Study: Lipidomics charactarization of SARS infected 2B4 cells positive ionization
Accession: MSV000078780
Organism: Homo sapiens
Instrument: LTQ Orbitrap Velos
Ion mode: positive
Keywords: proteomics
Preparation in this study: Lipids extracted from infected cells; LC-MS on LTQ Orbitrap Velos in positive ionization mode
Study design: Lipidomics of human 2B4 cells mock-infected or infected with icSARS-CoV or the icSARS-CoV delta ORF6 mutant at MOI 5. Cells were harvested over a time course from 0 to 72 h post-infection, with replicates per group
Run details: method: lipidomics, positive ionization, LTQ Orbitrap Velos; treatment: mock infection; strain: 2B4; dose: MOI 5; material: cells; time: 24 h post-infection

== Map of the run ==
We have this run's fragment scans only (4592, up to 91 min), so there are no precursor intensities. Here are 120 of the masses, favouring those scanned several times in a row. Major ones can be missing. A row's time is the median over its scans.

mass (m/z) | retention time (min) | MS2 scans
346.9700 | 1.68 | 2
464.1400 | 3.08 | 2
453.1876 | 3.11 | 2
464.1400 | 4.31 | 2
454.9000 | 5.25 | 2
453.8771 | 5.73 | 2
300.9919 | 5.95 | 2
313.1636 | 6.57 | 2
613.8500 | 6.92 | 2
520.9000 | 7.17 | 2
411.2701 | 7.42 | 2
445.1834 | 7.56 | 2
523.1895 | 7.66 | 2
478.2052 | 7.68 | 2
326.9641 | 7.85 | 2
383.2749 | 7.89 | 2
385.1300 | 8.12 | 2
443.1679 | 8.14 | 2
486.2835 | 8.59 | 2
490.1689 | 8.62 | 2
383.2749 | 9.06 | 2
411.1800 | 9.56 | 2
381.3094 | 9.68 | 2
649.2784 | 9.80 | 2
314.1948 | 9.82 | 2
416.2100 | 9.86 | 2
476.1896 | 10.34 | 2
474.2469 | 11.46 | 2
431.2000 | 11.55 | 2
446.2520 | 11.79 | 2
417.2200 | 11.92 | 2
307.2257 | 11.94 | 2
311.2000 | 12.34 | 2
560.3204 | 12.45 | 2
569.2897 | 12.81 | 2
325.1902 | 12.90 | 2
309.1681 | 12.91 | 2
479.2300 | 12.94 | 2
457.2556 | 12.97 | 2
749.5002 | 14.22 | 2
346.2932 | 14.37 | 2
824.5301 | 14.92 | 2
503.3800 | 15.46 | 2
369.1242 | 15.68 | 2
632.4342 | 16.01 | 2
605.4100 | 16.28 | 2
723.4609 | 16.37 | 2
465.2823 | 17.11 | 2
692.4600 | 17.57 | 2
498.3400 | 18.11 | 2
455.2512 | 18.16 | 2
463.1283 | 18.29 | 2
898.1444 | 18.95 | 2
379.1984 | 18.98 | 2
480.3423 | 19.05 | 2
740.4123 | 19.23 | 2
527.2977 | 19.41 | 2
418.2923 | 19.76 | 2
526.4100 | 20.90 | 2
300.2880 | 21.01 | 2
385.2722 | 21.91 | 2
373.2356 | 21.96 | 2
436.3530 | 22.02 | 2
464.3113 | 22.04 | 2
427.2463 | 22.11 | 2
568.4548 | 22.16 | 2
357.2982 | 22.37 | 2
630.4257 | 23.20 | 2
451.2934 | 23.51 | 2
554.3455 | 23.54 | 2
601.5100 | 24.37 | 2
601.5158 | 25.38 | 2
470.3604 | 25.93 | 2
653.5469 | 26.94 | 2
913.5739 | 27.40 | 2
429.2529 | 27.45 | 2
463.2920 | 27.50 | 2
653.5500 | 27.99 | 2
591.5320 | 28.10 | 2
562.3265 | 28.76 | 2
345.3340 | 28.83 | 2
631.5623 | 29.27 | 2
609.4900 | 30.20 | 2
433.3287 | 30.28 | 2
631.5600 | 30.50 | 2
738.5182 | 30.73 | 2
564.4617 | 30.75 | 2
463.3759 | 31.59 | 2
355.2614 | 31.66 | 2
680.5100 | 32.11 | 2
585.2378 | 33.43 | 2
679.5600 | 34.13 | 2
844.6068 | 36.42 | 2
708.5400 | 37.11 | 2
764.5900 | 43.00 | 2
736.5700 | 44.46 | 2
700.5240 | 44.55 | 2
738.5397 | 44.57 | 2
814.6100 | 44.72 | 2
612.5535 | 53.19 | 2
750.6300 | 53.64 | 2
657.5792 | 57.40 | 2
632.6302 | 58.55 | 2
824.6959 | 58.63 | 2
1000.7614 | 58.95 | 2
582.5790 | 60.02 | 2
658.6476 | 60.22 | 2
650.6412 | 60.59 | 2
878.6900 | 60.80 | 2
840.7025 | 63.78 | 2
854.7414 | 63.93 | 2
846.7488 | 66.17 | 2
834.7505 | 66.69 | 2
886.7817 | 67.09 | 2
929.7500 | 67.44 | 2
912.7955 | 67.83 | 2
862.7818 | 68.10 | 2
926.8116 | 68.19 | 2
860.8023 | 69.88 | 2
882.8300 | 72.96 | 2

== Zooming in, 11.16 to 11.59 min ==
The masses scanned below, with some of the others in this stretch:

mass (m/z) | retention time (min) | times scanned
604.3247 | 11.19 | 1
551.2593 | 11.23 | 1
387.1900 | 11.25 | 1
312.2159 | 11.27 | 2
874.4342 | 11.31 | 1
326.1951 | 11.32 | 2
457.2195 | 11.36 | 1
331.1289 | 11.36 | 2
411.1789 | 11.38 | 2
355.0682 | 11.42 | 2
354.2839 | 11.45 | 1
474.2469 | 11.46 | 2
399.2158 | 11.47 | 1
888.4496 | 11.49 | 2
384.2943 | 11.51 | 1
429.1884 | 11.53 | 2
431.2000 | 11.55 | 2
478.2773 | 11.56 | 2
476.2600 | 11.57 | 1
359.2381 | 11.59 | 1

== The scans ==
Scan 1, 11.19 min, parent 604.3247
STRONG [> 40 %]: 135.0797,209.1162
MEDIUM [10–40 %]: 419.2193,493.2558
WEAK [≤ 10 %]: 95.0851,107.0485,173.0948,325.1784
Likely CC(C)(c1ccc(O)cc1)c1ccc(OCC(O)COc2ccc(C(C)(C)c3ccc(OCC(O)CO)cc3)cc2)cc1 (C36H42O7, [M+NH4]+). (p = 0.75).
Candidates for C36H42O7 [M+NH4]+, with the chance of each: CC(C)(c1ccc(O)cc1)c1ccc(OCC(O)COc2ccc(C(C)(C)c3ccc(OCC(O)CO)cc3)cc2)cc1: 0.75; CC(C)(c1ccc(OCC(O)CO)cc1)c1ccc(Oc2ccc(C(C)(C)c3ccc(OCC(O)CO)cc3)cc2)cc1: 0.04; something else: 0.21
Peaks: 135.0797 C9H11O+; 209.1162 C12H17O3+; 325.1784 C21H25O3+; 419.2193 C27H31O4+; 493.2558 C30H37O6+

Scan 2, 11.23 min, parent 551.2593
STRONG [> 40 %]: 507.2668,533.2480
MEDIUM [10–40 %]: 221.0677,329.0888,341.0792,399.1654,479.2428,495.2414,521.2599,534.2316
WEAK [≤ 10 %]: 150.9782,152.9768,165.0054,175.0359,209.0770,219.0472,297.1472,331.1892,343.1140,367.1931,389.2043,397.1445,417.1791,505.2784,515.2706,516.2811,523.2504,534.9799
Best ion formula, uncertain: C30H40NaO8+. This scan alone may not settle the call.

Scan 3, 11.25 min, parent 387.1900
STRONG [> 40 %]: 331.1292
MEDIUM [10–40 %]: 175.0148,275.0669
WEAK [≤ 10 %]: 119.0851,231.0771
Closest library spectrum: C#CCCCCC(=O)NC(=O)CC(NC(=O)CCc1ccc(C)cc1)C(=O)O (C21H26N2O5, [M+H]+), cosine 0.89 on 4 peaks; too weak to name it. Formula candidates: C13H33N4O5P2+ 0.12. Neutral losses: C4H8 to 331.1292.

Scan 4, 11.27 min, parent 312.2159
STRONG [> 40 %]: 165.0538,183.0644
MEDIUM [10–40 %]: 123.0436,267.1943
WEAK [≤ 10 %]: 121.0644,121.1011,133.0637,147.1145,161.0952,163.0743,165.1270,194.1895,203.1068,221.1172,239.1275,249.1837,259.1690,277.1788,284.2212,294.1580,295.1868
C17H30NO4+; most likely C17H26O4 as [M+NH4]+. No structure assigned. (p = 0.87).
Peaks: 123.0436 C7H7O2+; 161.0952 C11H13O+; 165.0538 C9H9O3+; 165.1270 C11H17O+; 183.0644 C9H11O4+; 239.1275 C13H19O4+ loss of C4H11N; 249.1837 C16H25O2+ loss of CH5NO2; 259.1690 C17H23O2+ loss of 2 H2O + NH3; 267.1943 C16H27O3+ loss of CH3NO; 277.1788 C17H25O3+ loss of H2O + NH3; 284.2212 C16H30NO3+ loss of CO

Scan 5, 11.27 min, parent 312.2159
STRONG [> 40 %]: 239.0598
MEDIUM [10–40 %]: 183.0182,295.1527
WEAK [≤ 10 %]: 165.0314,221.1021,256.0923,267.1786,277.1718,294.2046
Ion formula C17H30NO4+; adduct and structure open. This scan alone may not settle the call. Some main peaks are unassigned, so the spectrum may be mixed.

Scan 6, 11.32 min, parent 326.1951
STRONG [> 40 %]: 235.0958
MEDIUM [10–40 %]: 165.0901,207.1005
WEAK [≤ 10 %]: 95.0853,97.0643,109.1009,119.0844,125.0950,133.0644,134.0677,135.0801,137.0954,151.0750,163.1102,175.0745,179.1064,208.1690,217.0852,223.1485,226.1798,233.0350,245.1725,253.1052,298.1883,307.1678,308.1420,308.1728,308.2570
Ion formula C17H28NO5+; adduct and structure open. This scan alone may not settle the call.

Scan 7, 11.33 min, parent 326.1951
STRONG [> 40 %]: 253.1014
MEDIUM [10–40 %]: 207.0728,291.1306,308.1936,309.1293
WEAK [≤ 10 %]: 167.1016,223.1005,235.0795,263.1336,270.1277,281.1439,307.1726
Ion formula C17H28NO5+; adduct and structure open. This scan alone may not settle the call. Some main peaks are unassigned, so the spectrum may be mixed.

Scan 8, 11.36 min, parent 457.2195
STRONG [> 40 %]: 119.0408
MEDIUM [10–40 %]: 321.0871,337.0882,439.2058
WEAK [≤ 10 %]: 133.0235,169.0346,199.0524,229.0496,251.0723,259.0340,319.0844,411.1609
Best ion formula, uncertain: C26H33O7+. Another ion of the same compound would help confirm this. Some main peaks are unassigned, so the spectrum may be mixed.

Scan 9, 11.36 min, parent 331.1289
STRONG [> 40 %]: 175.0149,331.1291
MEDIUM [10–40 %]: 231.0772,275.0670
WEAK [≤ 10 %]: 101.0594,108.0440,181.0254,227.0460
Best ion formula, uncertain: C15H24O6P+. (p = 0.50).
Candidates for C15H23O6P [M+H]+, with the chance of each: CCCCOP(=O)(OCC1(CO)COC1)Oc1ccccc1 (in silico): 0.15; something else: 0.85
Peaks: 101.0594 C5H9O2+; 175.0149 C6H8O4P+; 227.0460 C10H12O4P+; 231.0772 C10H16O4P+; 275.0670 C11H16O6P+ loss of C4H8; 331.1291 precursor

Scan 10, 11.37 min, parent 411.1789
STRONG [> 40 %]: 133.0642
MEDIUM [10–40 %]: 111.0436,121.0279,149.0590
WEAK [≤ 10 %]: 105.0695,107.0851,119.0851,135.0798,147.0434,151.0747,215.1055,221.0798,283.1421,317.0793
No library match. Formula candidates: C24H27O6+ 0.78; C25H23N4O2+ 0.10. Under C24H27O6+: peaks explained: 149.0590 C9H9O2+, 135.0798 C9H11O+, 133.0642 C9H9O+, 121.0279 C7H5O2+, 119.0851 C9H11+, 111.0436 C6H7O2+.

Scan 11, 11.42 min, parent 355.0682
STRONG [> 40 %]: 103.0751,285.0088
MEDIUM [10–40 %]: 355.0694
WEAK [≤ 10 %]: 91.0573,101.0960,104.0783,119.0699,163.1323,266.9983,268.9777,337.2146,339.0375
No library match. Formula: undetermined. Small ions: 119.0699 C5H11O3+, 103.0751 C5H11O2+.

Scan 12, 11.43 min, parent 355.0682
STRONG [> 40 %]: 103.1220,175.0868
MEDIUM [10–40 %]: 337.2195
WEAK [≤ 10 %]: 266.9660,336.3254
Likely siloxane background ion. This scan alone may not settle the call. (p = 0.93)

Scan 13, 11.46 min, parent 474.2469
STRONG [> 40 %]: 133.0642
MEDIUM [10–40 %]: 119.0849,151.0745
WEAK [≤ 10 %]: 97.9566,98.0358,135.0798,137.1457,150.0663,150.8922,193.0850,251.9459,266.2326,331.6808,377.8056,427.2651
Best ion formula, uncertain: C26H36NO7+. This scan alone may not settle the call. (p = 0.73).
Peaks: 119.0849 C9H11+; 133.0642 C9H9O+; 135.0798 C9H11O+; 151.0745 C9H11O2+; 193.0850 C11H13O3+

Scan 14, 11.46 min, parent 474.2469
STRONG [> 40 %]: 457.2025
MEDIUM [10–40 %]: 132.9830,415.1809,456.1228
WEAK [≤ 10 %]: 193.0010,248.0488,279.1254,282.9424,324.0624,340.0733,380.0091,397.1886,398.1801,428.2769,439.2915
Best ion formula, uncertain: C26H36NO7+. This scan alone may not settle the call. Some main peaks are unassigned, so the spectrum may be mixed.

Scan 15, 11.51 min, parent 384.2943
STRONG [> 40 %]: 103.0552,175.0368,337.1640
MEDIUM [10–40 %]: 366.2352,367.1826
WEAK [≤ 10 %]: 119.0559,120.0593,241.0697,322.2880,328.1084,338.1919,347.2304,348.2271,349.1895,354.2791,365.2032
Ion formula C18H42NO7+; adduct and structure open. This scan alone may not settle the call. Some main peaks are unassigned, so the spectrum may be mixed.

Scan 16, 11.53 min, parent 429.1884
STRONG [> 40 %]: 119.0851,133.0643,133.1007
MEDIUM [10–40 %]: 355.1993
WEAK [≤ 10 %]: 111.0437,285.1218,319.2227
Best ion formula, uncertain: C24H29O7+. (p = 0.64).
Peaks: 119.0851 C9H11+; 133.0643 C9H9O+; 133.1007 C10H13+

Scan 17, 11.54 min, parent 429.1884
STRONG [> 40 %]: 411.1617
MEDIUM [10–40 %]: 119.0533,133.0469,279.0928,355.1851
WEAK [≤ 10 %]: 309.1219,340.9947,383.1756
Best ion formula, uncertain: C24H29O7+. This scan alone may not settle the call. Some main peaks are unassigned, so the spectrum may be mixed.

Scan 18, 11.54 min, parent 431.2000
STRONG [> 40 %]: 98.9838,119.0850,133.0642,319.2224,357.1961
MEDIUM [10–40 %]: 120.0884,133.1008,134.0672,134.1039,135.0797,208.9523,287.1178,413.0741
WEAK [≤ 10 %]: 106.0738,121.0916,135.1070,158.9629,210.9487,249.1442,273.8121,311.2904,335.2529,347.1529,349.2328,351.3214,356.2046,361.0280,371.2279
Best ion formula, uncertain: C22H32NaO7+. This scan alone may not settle the call.

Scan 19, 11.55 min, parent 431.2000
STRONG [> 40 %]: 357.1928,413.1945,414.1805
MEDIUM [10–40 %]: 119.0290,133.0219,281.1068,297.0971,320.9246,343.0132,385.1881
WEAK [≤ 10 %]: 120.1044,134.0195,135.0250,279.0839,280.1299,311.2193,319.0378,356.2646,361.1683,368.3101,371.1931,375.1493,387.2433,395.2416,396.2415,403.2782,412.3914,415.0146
Best ion formula, uncertain: C22H32NaO7+. This scan alone may not settle the call.

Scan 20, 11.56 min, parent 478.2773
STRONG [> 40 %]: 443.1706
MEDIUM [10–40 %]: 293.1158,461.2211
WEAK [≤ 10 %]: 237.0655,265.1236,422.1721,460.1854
Ion formula C26H40NO7+; adduct and structure open. This scan alone may not settle the call. Some main peaks are unassigned, so the spectrum may be mixed.

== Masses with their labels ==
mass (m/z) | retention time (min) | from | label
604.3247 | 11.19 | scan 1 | likely CC(C)(c1ccc(O)cc1)c1ccc(OCC(O)COc2ccc(C(C)(C)c3ccc(OCC(O)CO)cc3)cc2)cc1, C36H42O7 [M+NH4]+, usually a lab contaminant
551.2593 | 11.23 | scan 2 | tentatively C30H40NaO8+
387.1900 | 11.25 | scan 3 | unassigned
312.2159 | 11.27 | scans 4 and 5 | probably C17H26O4 [M+NH4]+
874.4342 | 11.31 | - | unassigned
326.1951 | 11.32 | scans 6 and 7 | probably C17H28NO5+
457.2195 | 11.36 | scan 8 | tentatively C26H33O7+ (the spectrum may be mixed)
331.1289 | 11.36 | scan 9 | tentatively C15H24O6P+
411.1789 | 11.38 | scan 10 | unassigned
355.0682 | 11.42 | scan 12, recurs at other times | probably a siloxane background ion (perhaps background, or a peak's tail)
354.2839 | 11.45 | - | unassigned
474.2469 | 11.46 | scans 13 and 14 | tentatively C26H36NO7+
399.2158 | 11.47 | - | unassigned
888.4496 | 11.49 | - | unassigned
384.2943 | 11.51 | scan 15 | probably C18H42NO7+ (the spectrum may be mixed)
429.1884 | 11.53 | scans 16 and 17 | tentatively C24H29O7+
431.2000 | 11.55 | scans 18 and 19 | tentatively C22H32NaO7+
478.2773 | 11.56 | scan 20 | probably C26H40NO7+ (the spectrum may be mixed)
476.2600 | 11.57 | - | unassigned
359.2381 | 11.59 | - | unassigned